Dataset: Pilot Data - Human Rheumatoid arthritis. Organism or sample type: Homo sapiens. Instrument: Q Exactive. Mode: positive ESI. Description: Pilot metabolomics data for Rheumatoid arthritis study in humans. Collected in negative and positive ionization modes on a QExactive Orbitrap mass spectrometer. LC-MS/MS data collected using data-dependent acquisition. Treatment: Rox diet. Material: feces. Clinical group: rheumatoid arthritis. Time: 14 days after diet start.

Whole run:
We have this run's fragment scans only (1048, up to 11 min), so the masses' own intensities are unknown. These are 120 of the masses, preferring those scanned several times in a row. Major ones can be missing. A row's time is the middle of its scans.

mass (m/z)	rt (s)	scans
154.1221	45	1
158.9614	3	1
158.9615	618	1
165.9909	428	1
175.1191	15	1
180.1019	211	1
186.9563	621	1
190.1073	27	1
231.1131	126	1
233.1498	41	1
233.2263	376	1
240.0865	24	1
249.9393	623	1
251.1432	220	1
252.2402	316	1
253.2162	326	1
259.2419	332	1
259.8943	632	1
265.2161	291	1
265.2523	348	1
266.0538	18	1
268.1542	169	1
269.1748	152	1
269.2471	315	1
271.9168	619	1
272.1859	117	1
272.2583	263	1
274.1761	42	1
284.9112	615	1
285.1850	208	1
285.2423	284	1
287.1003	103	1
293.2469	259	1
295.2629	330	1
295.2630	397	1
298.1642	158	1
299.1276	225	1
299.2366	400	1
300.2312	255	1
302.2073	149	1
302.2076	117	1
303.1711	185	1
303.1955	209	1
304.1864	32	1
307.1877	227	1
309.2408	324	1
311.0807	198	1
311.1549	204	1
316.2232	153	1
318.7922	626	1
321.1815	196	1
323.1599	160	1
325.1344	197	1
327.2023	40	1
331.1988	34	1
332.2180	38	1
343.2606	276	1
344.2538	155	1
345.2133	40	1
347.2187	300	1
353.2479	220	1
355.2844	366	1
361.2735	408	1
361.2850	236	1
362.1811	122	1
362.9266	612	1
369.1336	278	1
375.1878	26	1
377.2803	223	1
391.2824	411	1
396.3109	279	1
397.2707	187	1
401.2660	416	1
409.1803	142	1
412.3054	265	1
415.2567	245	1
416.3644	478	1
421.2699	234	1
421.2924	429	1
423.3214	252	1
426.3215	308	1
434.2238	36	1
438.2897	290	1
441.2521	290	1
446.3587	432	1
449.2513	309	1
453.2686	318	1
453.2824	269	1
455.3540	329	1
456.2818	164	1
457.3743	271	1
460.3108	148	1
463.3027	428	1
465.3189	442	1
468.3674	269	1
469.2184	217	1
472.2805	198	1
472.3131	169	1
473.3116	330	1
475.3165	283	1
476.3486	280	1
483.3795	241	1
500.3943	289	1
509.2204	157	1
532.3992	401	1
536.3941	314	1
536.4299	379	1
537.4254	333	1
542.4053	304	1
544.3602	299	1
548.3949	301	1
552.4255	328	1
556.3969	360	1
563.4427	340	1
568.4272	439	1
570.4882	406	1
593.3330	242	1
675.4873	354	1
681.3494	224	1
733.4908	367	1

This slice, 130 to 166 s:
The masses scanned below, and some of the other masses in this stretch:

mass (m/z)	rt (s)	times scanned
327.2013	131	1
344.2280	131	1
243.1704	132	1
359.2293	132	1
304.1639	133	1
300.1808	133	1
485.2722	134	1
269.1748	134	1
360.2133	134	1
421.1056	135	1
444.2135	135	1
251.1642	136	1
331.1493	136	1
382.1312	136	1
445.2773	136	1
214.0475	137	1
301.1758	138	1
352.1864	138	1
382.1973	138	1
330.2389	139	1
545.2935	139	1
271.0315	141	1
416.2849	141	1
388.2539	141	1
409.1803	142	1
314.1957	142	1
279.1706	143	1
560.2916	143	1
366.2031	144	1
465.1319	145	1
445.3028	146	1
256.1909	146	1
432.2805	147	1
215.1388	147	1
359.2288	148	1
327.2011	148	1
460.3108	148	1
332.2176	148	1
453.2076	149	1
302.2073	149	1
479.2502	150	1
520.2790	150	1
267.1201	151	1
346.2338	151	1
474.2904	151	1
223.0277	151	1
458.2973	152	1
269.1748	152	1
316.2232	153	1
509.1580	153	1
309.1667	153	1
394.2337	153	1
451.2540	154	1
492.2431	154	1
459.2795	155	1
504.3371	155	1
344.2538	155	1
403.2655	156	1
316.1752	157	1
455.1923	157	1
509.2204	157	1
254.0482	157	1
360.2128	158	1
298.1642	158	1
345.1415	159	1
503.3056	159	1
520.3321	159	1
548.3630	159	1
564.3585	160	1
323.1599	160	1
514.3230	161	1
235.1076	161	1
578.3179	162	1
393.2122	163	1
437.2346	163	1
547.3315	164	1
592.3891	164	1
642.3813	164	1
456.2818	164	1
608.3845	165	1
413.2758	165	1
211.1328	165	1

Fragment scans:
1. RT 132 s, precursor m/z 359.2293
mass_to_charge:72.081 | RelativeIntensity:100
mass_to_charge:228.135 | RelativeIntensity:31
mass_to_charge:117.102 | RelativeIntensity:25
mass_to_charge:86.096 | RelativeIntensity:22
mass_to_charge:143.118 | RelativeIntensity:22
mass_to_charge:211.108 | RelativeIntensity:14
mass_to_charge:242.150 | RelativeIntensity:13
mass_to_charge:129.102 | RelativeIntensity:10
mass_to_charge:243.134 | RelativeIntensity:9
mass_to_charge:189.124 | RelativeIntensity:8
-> [M+H]+ of C16H30N4O5; a weak lead is Leu-Gln-Val, CC(C)CC(N)C(=O)NC(CCC(N)=O)C(=O)NC(C(=O)O)C(C)C or something close to it. Confidence 0.52.
Chance of each structure for C16H30N4O5 [M+H]+: 7% Leu-Gln-Val, CC(C)CC(N)C(=O)NC(CCC(N)=O)C(=O)NC(C(=O)O)C(C)C; 5% Val-Gln-Ile, CCC(C)C(NC(=O)C(CCC(N)=O)NC(=O)C(N)C(C)C)C(=O)O; 4% Val-Gln-Leu, CC(C)CC(NC(=O)C(CCC(N)=O)NC(=O)C(N)C(C)C)C(=O)O; 84% none of these

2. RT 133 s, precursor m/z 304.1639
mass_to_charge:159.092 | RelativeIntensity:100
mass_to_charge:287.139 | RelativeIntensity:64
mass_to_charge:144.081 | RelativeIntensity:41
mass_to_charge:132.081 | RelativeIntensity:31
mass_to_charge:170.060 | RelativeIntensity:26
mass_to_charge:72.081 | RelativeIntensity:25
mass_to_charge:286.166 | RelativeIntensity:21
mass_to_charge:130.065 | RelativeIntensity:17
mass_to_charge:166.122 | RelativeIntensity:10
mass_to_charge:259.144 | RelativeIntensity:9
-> [M+H]+ of C16H21N3O3; probably tryptophylvaline, CC(C)C(NC(=O)C(N)Cc1c[nH]c2ccccc12)C(=O)O or a near isomer. Confidence 0.73. Likely class: Carboxylic acids and derivatives.

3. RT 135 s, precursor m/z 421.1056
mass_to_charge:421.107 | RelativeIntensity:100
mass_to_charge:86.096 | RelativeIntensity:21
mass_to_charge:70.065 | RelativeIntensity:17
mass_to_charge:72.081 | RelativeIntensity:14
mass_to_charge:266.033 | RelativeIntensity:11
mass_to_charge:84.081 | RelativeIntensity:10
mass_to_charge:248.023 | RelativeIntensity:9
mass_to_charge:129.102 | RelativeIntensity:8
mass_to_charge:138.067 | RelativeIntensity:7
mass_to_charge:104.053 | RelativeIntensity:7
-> Tentative formulas, best first: C21H18N4O4P+, score 0.12. By mass alone: 129.102 C6H13N2O+, 86.096 C5H12N+, 84.081 C5H10N+, 72.081 C4H10N+, 70.065 C4H8N+. Often a marker: 86.096 (leucine or isoleucine immonium), 84.081 (lysine or pipecolate immonium), 70.065 (proline immonium); isomers are possible.

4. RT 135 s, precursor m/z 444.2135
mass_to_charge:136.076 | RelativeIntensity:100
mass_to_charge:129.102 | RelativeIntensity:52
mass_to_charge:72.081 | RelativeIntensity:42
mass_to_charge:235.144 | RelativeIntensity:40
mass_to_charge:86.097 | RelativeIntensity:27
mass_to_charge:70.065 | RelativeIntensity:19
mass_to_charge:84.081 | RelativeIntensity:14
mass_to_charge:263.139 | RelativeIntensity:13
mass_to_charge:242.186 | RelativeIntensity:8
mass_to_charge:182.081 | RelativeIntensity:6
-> [M+H]+ of C23H29N3O6; a weak lead is Val-Tyr-Tyr, CC(C)C(N)C(=O)NC(Cc1ccc(O)cc1)C(=O)NC(Cc1ccc(O)cc1)C(=O)O or something close to it. Confidence 0.55. Likely class: Polypeptides.

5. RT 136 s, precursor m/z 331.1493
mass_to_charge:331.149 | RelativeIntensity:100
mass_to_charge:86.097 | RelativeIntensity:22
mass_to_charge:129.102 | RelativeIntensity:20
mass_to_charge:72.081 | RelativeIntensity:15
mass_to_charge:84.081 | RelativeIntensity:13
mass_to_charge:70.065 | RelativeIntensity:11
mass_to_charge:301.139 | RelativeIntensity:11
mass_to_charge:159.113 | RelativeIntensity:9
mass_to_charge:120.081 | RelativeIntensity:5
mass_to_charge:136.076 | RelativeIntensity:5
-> Tentative formulas, best first: C14H23N2O7+, score 0.87. Top candidate: [M+H]+ of C14H22N2O7. Mass differences fit CH2O to 301.139. By mass alone: 129.102 C6H13N2O+, 86.097 C5H12N+, 84.081 C5H10N+, 72.081 C4H10N+, 70.065 C4H8N+. Often a marker: 86.097 (leucine or isoleucine immonium), 84.081 (lysine or pipecolate immonium), 70.065 (proline immonium); isomers are possible.

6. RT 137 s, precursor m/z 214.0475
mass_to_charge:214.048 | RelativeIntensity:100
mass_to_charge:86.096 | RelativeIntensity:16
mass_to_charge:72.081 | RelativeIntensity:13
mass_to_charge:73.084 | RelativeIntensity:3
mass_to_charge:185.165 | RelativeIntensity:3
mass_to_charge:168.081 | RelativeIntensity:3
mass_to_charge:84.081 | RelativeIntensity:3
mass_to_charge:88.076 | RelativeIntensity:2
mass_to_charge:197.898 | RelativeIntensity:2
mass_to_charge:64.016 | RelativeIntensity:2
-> Tentative composition C10H9NNaO3+. This spectrum alone may not be enough to confirm it.

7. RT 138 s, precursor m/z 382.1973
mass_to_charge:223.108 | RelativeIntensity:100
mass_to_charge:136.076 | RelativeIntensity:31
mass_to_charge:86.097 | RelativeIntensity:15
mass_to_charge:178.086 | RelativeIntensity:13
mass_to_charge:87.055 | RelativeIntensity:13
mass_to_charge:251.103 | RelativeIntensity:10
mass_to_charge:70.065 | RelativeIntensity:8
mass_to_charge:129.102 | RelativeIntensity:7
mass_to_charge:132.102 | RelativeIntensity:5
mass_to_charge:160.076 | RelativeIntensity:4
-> [M+H]+ of C18H27N3O6; a weak lead is Ser-Tyr-Ile, CCC(C)C(NC(=O)C(Cc1ccc(O)cc1)NC(=O)C(N)CO)C(=O)O or something close to it. Confidence 0.52. Likely class: Polypeptides.
Chance of each structure for C18H27N3O6 [M+H]+: 18% Ser-Tyr-Ile, CCC(C)C(NC(=O)C(Cc1ccc(O)cc1)NC(=O)C(N)CO)C(=O)O; 13% Ser-Tyr-Leu, CC(C)CC(NC(=O)C(Cc1ccc(O)cc1)NC(=O)C(N)CO)C(=O)O; 69% none of these

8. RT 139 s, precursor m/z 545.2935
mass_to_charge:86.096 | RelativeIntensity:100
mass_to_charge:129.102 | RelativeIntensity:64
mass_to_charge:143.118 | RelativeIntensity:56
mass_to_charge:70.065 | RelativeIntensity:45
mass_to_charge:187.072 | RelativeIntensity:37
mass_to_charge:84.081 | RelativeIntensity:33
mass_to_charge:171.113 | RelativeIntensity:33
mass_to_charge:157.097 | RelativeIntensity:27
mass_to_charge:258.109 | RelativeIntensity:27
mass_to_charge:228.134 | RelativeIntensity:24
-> Tentative composition C23H41N6O9+. This spectrum alone may not be enough to confirm it. Confidence 0.56.

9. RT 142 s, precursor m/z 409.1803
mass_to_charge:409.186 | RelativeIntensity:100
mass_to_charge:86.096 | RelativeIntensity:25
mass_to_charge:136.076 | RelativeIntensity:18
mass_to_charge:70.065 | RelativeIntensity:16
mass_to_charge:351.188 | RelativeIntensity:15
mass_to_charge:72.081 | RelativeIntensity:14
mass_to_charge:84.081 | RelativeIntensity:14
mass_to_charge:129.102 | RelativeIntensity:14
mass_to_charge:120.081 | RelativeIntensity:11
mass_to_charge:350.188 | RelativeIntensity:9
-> By mass alone: 136.076 C8H10NO+, 86.096 C5H12N+, 84.081 C5H10N+, 72.081 C4H10N+, 70.065 C4H8N+. Often a marker: 136.076 (tyrosine immonium), 86.096 (leucine or isoleucine immonium), 84.081 (lysine or pipecolate immonium); isomers are possible.

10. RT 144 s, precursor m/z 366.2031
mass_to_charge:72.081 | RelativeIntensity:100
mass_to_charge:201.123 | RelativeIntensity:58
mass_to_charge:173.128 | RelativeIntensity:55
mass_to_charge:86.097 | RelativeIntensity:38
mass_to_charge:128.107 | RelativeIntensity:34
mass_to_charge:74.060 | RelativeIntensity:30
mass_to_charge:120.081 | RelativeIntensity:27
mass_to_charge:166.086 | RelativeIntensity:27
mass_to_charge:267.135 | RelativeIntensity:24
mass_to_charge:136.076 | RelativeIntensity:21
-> C18H28N3O5+; most likely C18H27N3O5 as [M+H]+. No structure assigned. Confidence 0.98. Likely class: Polypeptides.
Chance of each structure for C18H27N3O5 [M+H]+: 26% Val-Thr-Phe, CC(C)C(N)C(=O)NC(C(=O)NC(Cc1ccccc1)C(=O)O)C(C)O; 8% Thr-Val-Phe, CC(C)C(NC(=O)C(N)C(C)O)C(=O)NC(Cc1ccccc1)C(=O)O; 66% none of these

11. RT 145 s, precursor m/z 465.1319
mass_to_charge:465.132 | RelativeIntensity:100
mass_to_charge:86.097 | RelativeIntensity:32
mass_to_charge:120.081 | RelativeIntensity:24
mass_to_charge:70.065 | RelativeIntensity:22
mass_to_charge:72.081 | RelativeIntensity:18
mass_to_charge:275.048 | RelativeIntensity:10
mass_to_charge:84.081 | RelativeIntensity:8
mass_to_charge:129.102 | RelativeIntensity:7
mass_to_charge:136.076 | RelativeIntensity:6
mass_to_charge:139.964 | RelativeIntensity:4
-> Tentative formulas, best first: C21H25N2O8S+, score 0.65. Top candidate: [M+H]+ of C21H24N2O8S. By mass alone: 120.081 C8H10N+, 86.097 C5H12N+, 84.081 C5H10N+, 72.081 C4H10N+, 70.065 C4H8N+. Often a marker: 120.081 (phenylalanine immonium), 86.097 (leucine or isoleucine immonium), 84.081 (lysine or pipecolate immonium); isomers are possible.

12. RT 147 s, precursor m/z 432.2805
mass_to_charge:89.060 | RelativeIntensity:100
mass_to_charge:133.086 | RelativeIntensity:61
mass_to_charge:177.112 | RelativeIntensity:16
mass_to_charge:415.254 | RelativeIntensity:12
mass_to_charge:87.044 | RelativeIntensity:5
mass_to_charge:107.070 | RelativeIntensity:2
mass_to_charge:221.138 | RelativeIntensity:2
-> Likely Nonaethylene glycol, OCCOCCOCCOCCOCCOCCOCCOCCOCCO (C18H38O10, [M+NH4]+). Confidence 0.88. Likely class: Organooxygen compounds.
Chance of each structure for C18H38O10 [M+NH4]+: 88% Nonaethylene glycol, OCCOCCOCCOCCOCCOCCOCCOCCOCCO; 12% none of these

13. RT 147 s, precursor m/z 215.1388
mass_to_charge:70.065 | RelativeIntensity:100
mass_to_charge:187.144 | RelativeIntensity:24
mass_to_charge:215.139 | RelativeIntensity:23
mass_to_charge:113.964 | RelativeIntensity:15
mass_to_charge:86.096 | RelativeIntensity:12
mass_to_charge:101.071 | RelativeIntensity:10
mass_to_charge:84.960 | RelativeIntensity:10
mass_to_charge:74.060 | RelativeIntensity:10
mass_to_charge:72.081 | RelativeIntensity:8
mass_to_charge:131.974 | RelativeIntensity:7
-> C10H19N2O3+; most likely C10H18N2O3 as [M+H]+. No structure assigned. Confidence 0.87.

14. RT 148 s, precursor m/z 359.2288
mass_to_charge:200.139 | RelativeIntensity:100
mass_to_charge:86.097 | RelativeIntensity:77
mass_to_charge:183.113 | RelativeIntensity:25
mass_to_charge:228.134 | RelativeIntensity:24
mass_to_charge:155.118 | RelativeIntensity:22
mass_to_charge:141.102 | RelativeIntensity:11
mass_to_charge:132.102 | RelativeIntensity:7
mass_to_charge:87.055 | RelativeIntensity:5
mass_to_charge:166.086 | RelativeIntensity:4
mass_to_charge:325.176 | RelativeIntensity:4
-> [M+H]+ of C16H30N4O5; a weak lead is Asn-Leu-Ile, CCC(C)C(NC(=O)C(CC(C)C)NC(=O)C(N)CC(N)=O)C(=O)O or something close to it. Confidence 0.52. Likely class: Polypeptides.

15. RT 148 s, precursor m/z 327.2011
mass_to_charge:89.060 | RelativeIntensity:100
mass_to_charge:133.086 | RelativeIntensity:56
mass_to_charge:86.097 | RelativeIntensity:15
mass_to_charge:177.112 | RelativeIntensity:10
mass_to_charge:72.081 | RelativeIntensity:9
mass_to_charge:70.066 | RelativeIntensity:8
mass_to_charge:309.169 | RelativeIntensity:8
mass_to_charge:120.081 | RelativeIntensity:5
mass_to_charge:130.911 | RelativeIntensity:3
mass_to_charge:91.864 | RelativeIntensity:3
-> By mass alone: 133.086 C6H13O3+, 89.060 C4H9O2+, 86.097 C5H12N+, 72.081 C4H10N+, 70.066 C4H8N+. Often a marker: 133.086 (polyethylene glycol unit), 89.060 (polyethylene glycol unit); isomers are possible.

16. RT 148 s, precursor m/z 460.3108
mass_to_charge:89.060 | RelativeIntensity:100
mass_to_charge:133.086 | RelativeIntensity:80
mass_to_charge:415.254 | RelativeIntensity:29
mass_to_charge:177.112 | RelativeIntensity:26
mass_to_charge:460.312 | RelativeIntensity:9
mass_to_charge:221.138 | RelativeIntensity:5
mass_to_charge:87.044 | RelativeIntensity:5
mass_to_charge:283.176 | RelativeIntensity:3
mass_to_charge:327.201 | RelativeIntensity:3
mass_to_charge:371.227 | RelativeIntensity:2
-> Tentatively PEG-10EO, CCOCCOCCOCCOCCOCCOCCOCCOCCOCCO (C20H42O10, [M+NH4]+). Confidence 0.55. Likely class: Organooxygen compounds.
Chance of each structure for C20H42O10 [M+NH4]+: 55% PEG-10EO, CCOCCOCCOCCOCCOCCOCCOCCOCCOCCO; 45% none of these

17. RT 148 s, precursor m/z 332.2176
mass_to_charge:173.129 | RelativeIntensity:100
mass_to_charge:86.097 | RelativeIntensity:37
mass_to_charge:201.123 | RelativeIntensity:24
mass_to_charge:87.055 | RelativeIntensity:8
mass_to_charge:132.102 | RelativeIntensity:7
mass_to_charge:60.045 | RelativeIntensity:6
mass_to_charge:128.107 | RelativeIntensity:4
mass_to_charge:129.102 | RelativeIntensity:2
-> C15H30N3O5+; most likely C15H29N3O5 as [M+H]+. No structure assigned. Confidence 1.00.
Chance of each structure for C15H29N3O5 [M+H]+: 16% Ser-Ile-Ile, CCC(C)C(NC(=O)C(NC(=O)C(N)CO)C(C)CC)C(=O)O; 10% Ser-Ile-Leu, CCC(C)C(NC(=O)C(N)CO)C(=O)NC(CC(C)C)C(=O)O; 4% Ser-Leu-Leu, CC(C)CC(NC(=O)C(CC(C)C)NC(=O)C(N)CO)C(=O)O; 4% Ser-Leu-Ile, CCC(C)C(NC(=O)C(CC(C)C)NC(=O)C(N)CO)C(=O)O; 66% none of these

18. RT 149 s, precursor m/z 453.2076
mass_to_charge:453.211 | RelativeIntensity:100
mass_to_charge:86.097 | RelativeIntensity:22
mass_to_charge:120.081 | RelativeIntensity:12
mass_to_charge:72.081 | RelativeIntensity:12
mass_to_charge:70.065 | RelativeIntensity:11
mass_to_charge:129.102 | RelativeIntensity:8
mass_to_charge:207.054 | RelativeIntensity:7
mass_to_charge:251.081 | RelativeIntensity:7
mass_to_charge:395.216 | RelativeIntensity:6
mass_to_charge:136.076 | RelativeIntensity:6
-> Mass differences fit C12H20O10 to 129.102. By mass alone: 129.102 C6H13N2O+, 120.081 C8H10N+, 86.097 C5H12N+, 72.081 C4H10N+, 70.065 C4H8N+. Often a marker: 120.081 (phenylalanine immonium), 86.097 (leucine or isoleucine immonium), 70.065 (proline immonium); isomers are possible.

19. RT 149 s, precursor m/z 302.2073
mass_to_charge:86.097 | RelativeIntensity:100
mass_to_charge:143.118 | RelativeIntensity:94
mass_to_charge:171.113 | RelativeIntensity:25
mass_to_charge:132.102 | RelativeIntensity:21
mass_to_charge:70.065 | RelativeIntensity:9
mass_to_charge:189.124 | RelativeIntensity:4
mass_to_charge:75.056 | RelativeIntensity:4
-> C14H28N3O4+; most likely C14H27N3O4 as [M+H]+. No structure assigned. Confidence 0.99.
Chance of each structure for C14H27N3O4 [M+H]+: 17% Gly-Ile-Ile, CCC(C)C(NC(=O)C(NC(=O)CN)C(C)CC)C(=O)O; 5% Gly-Leu-Ile, CCC(C)C(NC(=O)C(CC(C)C)NC(=O)CN)C(=O)O; 4% Gly-Ile-Leu, CCC(C)C(NC(=O)CN)C(=O)NC(CC(C)C)C(=O)O; 74% none of these

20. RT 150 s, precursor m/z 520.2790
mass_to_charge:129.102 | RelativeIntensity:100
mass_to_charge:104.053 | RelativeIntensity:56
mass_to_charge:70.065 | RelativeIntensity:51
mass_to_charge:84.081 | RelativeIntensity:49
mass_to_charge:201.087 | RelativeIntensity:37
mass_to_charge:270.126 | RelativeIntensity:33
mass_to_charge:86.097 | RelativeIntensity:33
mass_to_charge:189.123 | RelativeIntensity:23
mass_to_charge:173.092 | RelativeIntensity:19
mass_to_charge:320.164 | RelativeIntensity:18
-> By mass alone: 173.092 C7H13N2O3+, 129.102 C6H13N2O+, 86.097 C5H12N+, 84.081 C5H10N+, 70.065 C4H8N+. Often a marker: 86.097 (leucine or isoleucine immonium), 84.081 (lysine or pipecolate immonium), 70.065 (proline immonium); isomers are possible.

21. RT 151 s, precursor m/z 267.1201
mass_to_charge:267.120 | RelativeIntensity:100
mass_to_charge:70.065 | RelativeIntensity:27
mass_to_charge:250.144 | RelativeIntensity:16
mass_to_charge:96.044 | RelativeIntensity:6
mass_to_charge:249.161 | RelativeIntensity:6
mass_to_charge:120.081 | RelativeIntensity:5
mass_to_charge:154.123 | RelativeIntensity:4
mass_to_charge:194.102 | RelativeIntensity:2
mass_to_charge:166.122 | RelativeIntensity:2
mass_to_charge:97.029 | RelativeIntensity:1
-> By mass alone: 120.081 C8H10N+, 96.044 C5H6NO+, 70.065 C4H8N+. Often a marker: 120.081 (phenylalanine immonium), 70.065 (proline immonium); isomers are possible.

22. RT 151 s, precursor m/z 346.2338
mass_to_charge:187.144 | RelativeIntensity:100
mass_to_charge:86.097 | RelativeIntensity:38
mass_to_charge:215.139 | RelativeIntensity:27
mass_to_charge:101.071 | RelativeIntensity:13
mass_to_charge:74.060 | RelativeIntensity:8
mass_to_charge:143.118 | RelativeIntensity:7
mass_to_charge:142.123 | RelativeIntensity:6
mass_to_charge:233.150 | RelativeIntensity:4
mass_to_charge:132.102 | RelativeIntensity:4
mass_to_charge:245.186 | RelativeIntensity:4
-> C16H32N3O5+; most likely C16H31N3O5 as [M+H]+. No structure assigned. Confidence 1.00. Likely class: Polypeptides.
Chance of each structure for C16H31N3O5 [M+H]+: 13% Thr-Ile-Ile, CCC(C)C(NC(=O)C(NC(=O)C(N)C(C)O)C(C)CC)C(=O)O; 7% Thr-Ile-Leu, CCC(C)C(NC(=O)C(N)C(C)O)C(=O)NC(CC(C)C)C(=O)O; 5% Thr-Leu-Ile, CCC(C)C(NC(=O)C(CC(C)C)NC(=O)C(N)C(C)O)C(=O)O; 75% none of these

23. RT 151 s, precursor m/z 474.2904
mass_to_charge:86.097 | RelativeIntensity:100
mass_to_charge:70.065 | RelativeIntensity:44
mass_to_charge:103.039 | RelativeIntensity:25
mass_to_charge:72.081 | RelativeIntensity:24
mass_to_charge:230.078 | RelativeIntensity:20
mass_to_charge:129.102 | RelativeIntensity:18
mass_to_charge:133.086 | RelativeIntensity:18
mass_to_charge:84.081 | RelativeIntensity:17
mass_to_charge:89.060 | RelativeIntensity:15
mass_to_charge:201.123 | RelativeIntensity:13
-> Composition C20H44NO11+; not identified further. A better scan would help confirm this. Confidence 0.94.

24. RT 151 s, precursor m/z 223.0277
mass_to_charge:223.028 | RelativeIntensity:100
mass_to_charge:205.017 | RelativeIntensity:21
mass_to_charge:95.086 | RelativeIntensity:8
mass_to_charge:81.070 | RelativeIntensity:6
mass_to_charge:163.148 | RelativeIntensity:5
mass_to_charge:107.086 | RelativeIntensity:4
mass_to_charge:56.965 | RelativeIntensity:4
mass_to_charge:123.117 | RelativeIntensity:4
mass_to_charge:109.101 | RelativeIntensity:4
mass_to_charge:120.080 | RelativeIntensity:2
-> Tentative formulas, best first: C7H11O6S+, score 0.17. Mass differences fit H2O to 205.017. By mass alone: 81.070 C6H9+.

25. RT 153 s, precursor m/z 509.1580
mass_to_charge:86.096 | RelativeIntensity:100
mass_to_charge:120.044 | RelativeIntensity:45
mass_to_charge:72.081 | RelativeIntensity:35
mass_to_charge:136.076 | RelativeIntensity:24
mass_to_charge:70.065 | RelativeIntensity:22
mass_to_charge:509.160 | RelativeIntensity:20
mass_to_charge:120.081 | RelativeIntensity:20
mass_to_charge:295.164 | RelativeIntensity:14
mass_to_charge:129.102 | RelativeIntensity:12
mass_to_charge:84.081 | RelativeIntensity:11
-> Tentative formulas, best first: C23H29N2O9S+, score 0.11. By mass alone: 136.076 C8H10NO+, 120.081 C8H10N+, 86.096 C5H12N+, 72.081 C4H10N+, 70.065 C4H8N+. Often a marker: 136.076 (tyrosine immonium), 120.081 (phenylalanine immonium), 86.096 (leucine or isoleucine immonium); isomers are possible.

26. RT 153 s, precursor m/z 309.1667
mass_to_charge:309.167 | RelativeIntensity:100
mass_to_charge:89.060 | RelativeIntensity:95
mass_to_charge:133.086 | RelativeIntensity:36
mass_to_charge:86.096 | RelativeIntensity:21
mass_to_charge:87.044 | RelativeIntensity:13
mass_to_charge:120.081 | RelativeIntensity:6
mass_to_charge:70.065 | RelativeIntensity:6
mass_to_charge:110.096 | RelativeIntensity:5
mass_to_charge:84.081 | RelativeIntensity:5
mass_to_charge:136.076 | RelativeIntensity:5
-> By mass alone: 133.086 C6H13O3+, 120.081 C8H10N+, 89.060 C4H9O2+, 87.044 C4H7O2+, 86.096 C5H12N+. Often a marker: 133.086 (polyethylene glycol unit), 89.060 (polyethylene glycol unit), 86.096 (leucine or isoleucine immonium); isomers are possible.

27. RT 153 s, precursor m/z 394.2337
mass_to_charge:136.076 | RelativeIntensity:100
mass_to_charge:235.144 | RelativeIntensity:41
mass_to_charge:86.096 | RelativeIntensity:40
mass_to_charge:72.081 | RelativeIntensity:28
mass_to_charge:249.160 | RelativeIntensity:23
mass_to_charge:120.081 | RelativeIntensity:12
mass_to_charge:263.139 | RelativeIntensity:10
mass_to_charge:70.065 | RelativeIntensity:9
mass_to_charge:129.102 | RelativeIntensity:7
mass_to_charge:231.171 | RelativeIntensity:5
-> C20H32N3O5+; most likely C20H31N3O5 as [M+H]+. No structure assigned. Confidence 0.98.
Chance of each structure for C20H31N3O5 [M+H]+: 7% Tyr-Val-Leu, CC(C)CC(NC(=O)C(NC(=O)C(N)Cc1ccc(O)cc1)C(C)C)C(=O)O; 3% Val-Tyr-Ile, CCC(C)C(NC(=O)C(Cc1ccc(O)cc1)NC(=O)C(N)C(C)C)C(=O)O; 90% none of these

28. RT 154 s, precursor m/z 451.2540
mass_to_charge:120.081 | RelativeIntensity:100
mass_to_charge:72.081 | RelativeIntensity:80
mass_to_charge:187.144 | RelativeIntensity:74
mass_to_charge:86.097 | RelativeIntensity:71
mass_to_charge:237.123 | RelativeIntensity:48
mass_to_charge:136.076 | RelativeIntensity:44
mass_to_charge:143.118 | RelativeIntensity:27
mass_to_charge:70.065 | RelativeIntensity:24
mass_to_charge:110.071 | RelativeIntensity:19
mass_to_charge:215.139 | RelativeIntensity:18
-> By mass alone: 143.118 C7H15N2O+, 136.076 C8H10NO+, 120.081 C8H10N+, 86.097 C5H12N+, 72.081 C4H10N+. Often a marker: 136.076 (tyrosine immonium), 120.081 (phenylalanine immonium), 86.097 (leucine or isoleucine immonium); isomers are possible.

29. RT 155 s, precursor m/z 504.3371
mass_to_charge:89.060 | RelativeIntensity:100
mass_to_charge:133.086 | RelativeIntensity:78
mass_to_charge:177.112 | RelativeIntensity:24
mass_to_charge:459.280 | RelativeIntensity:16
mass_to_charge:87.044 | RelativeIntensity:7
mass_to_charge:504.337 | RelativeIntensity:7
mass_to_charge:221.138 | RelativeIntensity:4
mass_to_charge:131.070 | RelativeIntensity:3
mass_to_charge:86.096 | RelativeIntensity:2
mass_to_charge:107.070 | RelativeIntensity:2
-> Tentatively CCOCCOCCOCCOCCOCCOCCOCCOCCOCCOCCO (C22H46O11, [M+NH4]+). Confidence 0.64. Likely class: Organooxygen compounds.
Chance of each structure for C22H46O11 [M+NH4]+: 64% CCOCCOCCOCCOCCOCCOCCOCCOCCOCCOCCO; 3% OCCOCCOCCOCCOCCCCOCCOCCOCCOCCOCCO; 33% none of these

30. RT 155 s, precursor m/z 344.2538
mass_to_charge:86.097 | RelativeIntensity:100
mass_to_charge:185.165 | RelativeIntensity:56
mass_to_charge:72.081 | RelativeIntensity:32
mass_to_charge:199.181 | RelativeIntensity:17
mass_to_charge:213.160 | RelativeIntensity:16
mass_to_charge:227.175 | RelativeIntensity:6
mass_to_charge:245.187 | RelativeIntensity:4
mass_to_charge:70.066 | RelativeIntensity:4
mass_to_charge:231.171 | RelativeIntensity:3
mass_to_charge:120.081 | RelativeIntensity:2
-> [M+H]+ of C17H33N3O4; a weak lead is Val-Leu-Ile, CCC(C)C(NC(=O)C(CC(C)C)NC(=O)C(N)C(C)C)C(=O)O or something close to it. Confidence 0.51.

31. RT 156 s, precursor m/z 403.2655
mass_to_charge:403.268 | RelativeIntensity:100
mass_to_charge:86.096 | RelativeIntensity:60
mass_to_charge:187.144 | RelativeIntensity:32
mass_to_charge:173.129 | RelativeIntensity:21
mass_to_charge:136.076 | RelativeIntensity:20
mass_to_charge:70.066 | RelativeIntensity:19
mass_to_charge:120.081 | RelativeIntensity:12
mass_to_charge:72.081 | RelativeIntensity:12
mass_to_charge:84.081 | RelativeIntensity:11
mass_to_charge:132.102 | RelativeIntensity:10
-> By mass alone: 136.076 C8H10NO+, 120.081 C8H10N+, 86.096 C5H12N+, 84.081 C5H10N+, 72.081 C4H10N+. Often a marker: 136.076 (tyrosine immonium), 120.081 (phenylalanine immonium), 86.096 (leucine or isoleucine immonium); isomers are possible.

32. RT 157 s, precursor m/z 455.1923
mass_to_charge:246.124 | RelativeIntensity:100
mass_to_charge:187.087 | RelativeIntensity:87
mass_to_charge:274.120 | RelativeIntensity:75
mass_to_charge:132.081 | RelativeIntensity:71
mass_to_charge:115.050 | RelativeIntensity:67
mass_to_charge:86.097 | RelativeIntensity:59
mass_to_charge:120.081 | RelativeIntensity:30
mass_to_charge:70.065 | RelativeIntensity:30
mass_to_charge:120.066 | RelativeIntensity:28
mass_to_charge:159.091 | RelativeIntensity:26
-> [M+H]+ of C23H26N4O6; probably NC(CO)C(=O)NC(Cc1c[nH]c2ccccc12)C(=O)NC(Cc1ccc(O)cc1)C(=O)O or a near isomer. Confidence 0.77. Likely class: Polypeptides.

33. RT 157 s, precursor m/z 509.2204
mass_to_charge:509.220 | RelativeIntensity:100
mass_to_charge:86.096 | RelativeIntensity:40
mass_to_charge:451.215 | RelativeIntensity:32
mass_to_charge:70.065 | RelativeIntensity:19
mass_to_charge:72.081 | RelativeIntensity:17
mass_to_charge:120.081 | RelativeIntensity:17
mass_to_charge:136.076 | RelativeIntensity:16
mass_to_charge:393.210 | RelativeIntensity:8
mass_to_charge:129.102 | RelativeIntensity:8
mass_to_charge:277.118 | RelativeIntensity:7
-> By mass alone: 136.076 C8H10NO+, 120.081 C8H10N+, 86.096 C5H12N+, 72.081 C4H10N+, 70.065 C4H8N+. Often a marker: 136.076 (tyrosine immonium), 120.081 (phenylalanine immonium), 86.096 (leucine or isoleucine immonium); isomers are possible.

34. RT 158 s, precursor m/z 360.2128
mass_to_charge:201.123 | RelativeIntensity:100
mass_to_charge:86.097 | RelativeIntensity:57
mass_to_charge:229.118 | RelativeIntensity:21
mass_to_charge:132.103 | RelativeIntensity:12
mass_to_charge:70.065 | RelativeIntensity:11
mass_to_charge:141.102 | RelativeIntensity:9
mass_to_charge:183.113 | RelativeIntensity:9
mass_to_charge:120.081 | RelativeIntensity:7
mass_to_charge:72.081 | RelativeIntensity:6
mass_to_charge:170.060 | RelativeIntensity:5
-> C16H30N3O6+; most likely C16H29N3O6 as [M+H]+. No structure assigned. Confidence 0.98.
Chance of each structure for C16H29N3O6 [M+H]+: 11% Asp-Ile-Ile, CCC(C)C(NC(=O)C(NC(=O)C(N)CC(=O)O)C(C)CC)C(=O)O; 8% Asp-Leu-Ile, CCC(C)C(NC(=O)C(CC(C)C)NC(=O)C(N)CC(=O)O)C(=O)O; 7% Asp-Leu-Leu, CC(C)CC(NC(=O)C(CC(C)C)NC(=O)C(N)CC(=O)O)C(=O)O; 7% Asp-Ile-Leu, CCC(C)C(NC(=O)C(N)CC(=O)O)C(=O)NC(CC(C)C)C(=O)O; 67% none of these

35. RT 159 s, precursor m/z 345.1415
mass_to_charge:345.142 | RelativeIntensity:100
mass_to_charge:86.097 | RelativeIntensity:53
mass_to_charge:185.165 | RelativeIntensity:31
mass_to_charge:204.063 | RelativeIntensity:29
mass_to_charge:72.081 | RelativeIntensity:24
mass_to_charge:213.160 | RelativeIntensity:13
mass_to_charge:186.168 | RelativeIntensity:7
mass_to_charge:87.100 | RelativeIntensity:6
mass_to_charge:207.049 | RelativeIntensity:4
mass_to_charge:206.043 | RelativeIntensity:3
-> Tentative formulas, best first: C14H25N4O2S2+, score 0.19. By mass alone: 86.097 C5H12N+, 72.081 C4H10N+. Often a marker: 86.097 (leucine or isoleucine immonium); isomers are possible.

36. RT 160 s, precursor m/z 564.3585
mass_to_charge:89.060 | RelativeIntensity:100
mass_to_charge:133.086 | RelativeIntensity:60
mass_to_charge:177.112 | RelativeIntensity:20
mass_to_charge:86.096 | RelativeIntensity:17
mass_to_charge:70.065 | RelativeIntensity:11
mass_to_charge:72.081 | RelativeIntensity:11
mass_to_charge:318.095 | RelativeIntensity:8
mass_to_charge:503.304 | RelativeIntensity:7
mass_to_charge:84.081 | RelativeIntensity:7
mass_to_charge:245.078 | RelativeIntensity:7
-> Likely dodecaethylene glycol, OCCOCCOCCOCCOCCOCCOCCOCCOCCOCCOCCOCCO (C24H50O13, [M+NH4]+). Confidence 0.74. Likely class: Organooxygen compounds.
Chance of each structure for C24H50O13 [M+NH4]+: 74% dodecaethylene glycol, OCCOCCOCCOCCOCCOCCOCCOCCOCCOCCOCCOCCO; 26% none of these

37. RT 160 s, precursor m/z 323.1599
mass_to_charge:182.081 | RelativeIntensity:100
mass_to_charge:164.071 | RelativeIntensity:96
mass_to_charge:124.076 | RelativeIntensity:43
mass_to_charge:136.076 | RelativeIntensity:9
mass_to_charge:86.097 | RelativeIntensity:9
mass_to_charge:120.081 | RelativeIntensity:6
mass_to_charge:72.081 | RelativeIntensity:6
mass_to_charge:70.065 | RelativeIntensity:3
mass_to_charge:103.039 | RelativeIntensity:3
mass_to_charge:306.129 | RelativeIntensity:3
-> Tentative composition C16H23N2O5+. Confidence 0.51.

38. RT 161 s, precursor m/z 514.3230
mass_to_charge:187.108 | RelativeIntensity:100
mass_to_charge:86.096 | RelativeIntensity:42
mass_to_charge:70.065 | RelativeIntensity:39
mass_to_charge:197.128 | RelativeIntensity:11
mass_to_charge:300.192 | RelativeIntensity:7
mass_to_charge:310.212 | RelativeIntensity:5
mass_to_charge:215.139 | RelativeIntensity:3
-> Tentative composition C24H44N5O7+. Confidence 0.67.

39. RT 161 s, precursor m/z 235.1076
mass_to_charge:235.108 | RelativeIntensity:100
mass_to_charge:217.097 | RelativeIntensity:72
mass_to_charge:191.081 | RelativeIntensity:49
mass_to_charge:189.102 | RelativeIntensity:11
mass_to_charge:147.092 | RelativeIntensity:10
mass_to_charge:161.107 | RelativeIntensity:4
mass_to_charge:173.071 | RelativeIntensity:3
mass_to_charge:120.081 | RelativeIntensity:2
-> Tentatively 4-(2-hydroxyethyl)-6,7-dimethyl-1H-quinoxaline-2,3-dione, Cc1cc2[nH]c(=O)c(=O)n(CCO)c2cc1C (C12H14N2O3, [M+H]+). Confidence 0.56.
Chance of each structure for C12H14N2O3 [M+H]+: 56% 4-(2-hydroxyethyl)-6,7-dimethyl-1H-quinoxaline-2,3-dione, Cc1cc2[nH]c(=O)c(=O)n(CCO)c2cc1C; 44% none of these

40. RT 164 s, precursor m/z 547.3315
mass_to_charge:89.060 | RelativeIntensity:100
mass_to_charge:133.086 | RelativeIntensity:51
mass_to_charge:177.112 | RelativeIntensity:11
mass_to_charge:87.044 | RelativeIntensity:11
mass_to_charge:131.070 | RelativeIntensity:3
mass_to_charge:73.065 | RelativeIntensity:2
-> Appears at about the same time as scan 36, and together they fit one molecule, C24H50O13, as [M+NH4]+ there and [M+H]+ here. Likely dodecaethylene glycol, OCCOCCOCCOCCOCCOCCOCCOCCOCCOCCOCCOCCO (C24H50O13, [M+H]+). Confidence 0.84. Likely class: Organooxygen compounds.
Chance of each structure for C24H50O13 [M+H]+: 84% dodecaethylene glycol, OCCOCCOCCOCCOCCOCCOCCOCCOCCOCCOCCOCCO; 16% none of these

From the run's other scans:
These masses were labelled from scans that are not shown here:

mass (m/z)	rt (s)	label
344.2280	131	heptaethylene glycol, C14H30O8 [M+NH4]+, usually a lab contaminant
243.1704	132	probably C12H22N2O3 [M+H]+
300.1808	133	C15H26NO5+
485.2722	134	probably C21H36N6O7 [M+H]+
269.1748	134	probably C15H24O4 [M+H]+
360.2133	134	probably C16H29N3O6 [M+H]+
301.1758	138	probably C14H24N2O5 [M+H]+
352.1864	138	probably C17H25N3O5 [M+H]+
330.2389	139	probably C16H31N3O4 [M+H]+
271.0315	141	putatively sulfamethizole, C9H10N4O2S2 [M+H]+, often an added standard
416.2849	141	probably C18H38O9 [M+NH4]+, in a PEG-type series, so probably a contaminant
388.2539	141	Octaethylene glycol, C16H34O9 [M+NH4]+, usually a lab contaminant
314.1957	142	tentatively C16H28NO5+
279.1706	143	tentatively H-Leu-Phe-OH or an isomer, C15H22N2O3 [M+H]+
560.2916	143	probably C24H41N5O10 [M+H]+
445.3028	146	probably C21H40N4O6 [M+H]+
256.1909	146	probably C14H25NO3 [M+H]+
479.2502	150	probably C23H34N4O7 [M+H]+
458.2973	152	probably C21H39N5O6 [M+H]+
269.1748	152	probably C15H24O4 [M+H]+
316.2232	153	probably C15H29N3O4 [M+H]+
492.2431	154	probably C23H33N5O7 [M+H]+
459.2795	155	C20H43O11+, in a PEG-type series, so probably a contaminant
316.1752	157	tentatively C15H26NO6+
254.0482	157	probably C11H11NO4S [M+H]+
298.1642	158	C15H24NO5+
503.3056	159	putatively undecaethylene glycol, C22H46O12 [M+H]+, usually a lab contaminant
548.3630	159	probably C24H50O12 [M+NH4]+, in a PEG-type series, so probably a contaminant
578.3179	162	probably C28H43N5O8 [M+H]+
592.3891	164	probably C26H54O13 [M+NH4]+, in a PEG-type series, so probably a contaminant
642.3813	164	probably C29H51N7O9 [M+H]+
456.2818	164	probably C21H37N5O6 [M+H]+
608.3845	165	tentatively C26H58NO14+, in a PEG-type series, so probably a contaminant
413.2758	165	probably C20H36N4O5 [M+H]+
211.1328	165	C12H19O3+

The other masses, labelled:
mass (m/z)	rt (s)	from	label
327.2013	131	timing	probably [M+H]+ of the molecule that gives 344.2280 (heptaethylene glycol), usually a lab contaminant
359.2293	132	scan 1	tentatively Leu-Gln-Val or an isomer, C16H30N4O5 [M+H]+
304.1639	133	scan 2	likely tryptophylvaline or an isomer, C16H21N3O3 [M+H]+
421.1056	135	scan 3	unlabelled
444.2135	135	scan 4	tentatively Val-Tyr-Tyr or an isomer, C23H29N3O6 [M+H]+
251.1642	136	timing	probably [M+H-H2O]+ of the molecule that gives 269.1748 (C15H24O4)
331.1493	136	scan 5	unlabelled
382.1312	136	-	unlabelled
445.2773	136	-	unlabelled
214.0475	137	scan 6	tentatively C10H9NNaO3+
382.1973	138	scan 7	tentatively Ser-Tyr-Ile or an isomer, C18H27N3O6 [M+H]+
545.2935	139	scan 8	tentatively C23H41N6O9+
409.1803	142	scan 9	unlabelled
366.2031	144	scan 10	probably C18H27N3O5 [M+H]+
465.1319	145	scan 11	unlabelled
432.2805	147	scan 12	likely Nonaethylene glycol, C18H38O10 [M+NH4]+, usually a lab contaminant
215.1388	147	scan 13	probably C10H18N2O3 [M+H]+
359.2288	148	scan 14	tentatively Asn-Leu-Ile or an isomer, C16H30N4O5 [M+H]+
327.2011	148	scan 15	unlabelled
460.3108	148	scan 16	tentatively PEG-10EO, C20H42O10 [M+NH4]+, usually a lab contaminant
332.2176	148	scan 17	probably C15H29N3O5 [M+H]+
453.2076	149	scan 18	unlabelled
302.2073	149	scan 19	probably C14H27N3O4 [M+H]+
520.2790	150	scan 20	unlabelled
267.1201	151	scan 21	unlabelled
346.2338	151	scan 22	probably C16H31N3O5 [M+H]+
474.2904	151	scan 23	probably C20H44NO11+
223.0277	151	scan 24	unlabelled
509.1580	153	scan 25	unlabelled
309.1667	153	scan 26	unlabelled
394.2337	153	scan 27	probably C20H31N3O5 [M+H]+
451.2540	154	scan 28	unlabelled
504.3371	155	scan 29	tentatively CCOCCOCCOCCOCCOCCOCCOCCOCCOCCOCCO, C22H46O11 [M+NH4]+, usually a lab contaminant
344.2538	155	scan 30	tentatively Val-Leu-Ile or an isomer, C17H33N3O4 [M+H]+
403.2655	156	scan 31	unlabelled
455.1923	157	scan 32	likely NC(CO)C(=O)NC(Cc1c[nH]c2ccccc12)C(=O)NC(Cc1ccc(O)cc1)C(=O)O or an isomer, C23H26N4O6 [M+H]+
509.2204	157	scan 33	unlabelled
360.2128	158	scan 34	probably C16H29N3O6 [M+H]+
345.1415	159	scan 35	unlabelled
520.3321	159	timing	probably [M+NH4]+ of the molecule that gives 503.3056 (putatively undecaethylene glycol), usually a lab contaminant
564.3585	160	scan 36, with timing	probably [M+NH4]+ of the molecule that gives 547.3315 (likely dodecaethylene glycol), usually a lab contaminant
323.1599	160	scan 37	tentatively C16H23N2O5+
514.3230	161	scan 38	tentatively C24H44N5O7+
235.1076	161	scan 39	tentatively 4-(2-hydroxyethyl)-6,7-dimethyl-1H-quinoxaline-2,3-dione, C12H14N2O3 [M+H]+
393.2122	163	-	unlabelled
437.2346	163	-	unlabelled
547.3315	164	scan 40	likely dodecaethylene glycol, C24H50O13 [M+H]+, usually a lab contaminant

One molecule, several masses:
- At 131 s, 2 masses probably come from one molecule, heptaethylene glycol (C14H30O8), usually a lab contaminant: 344.2280 [M+NH4]+ and 327.2013 [M+H]+.
- At 134 s, 2 masses probably come from one molecule, C15H24O4: 269.1748 [M+H]+ and 251.1642 [M+H-H2O]+.
- At 159 s, 2 masses probably come from one molecule, putatively undecaethylene glycol (C22H46O12), usually a lab contaminant: 503.3056 [M+H]+ and 520.3321 [M+NH4]+.
- At 164 s, 2 masses probably come from one molecule, likely dodecaethylene glycol (C24H50O13), usually a lab contaminant: 547.3315 [M+H]+ and 564.3585 [M+NH4]+.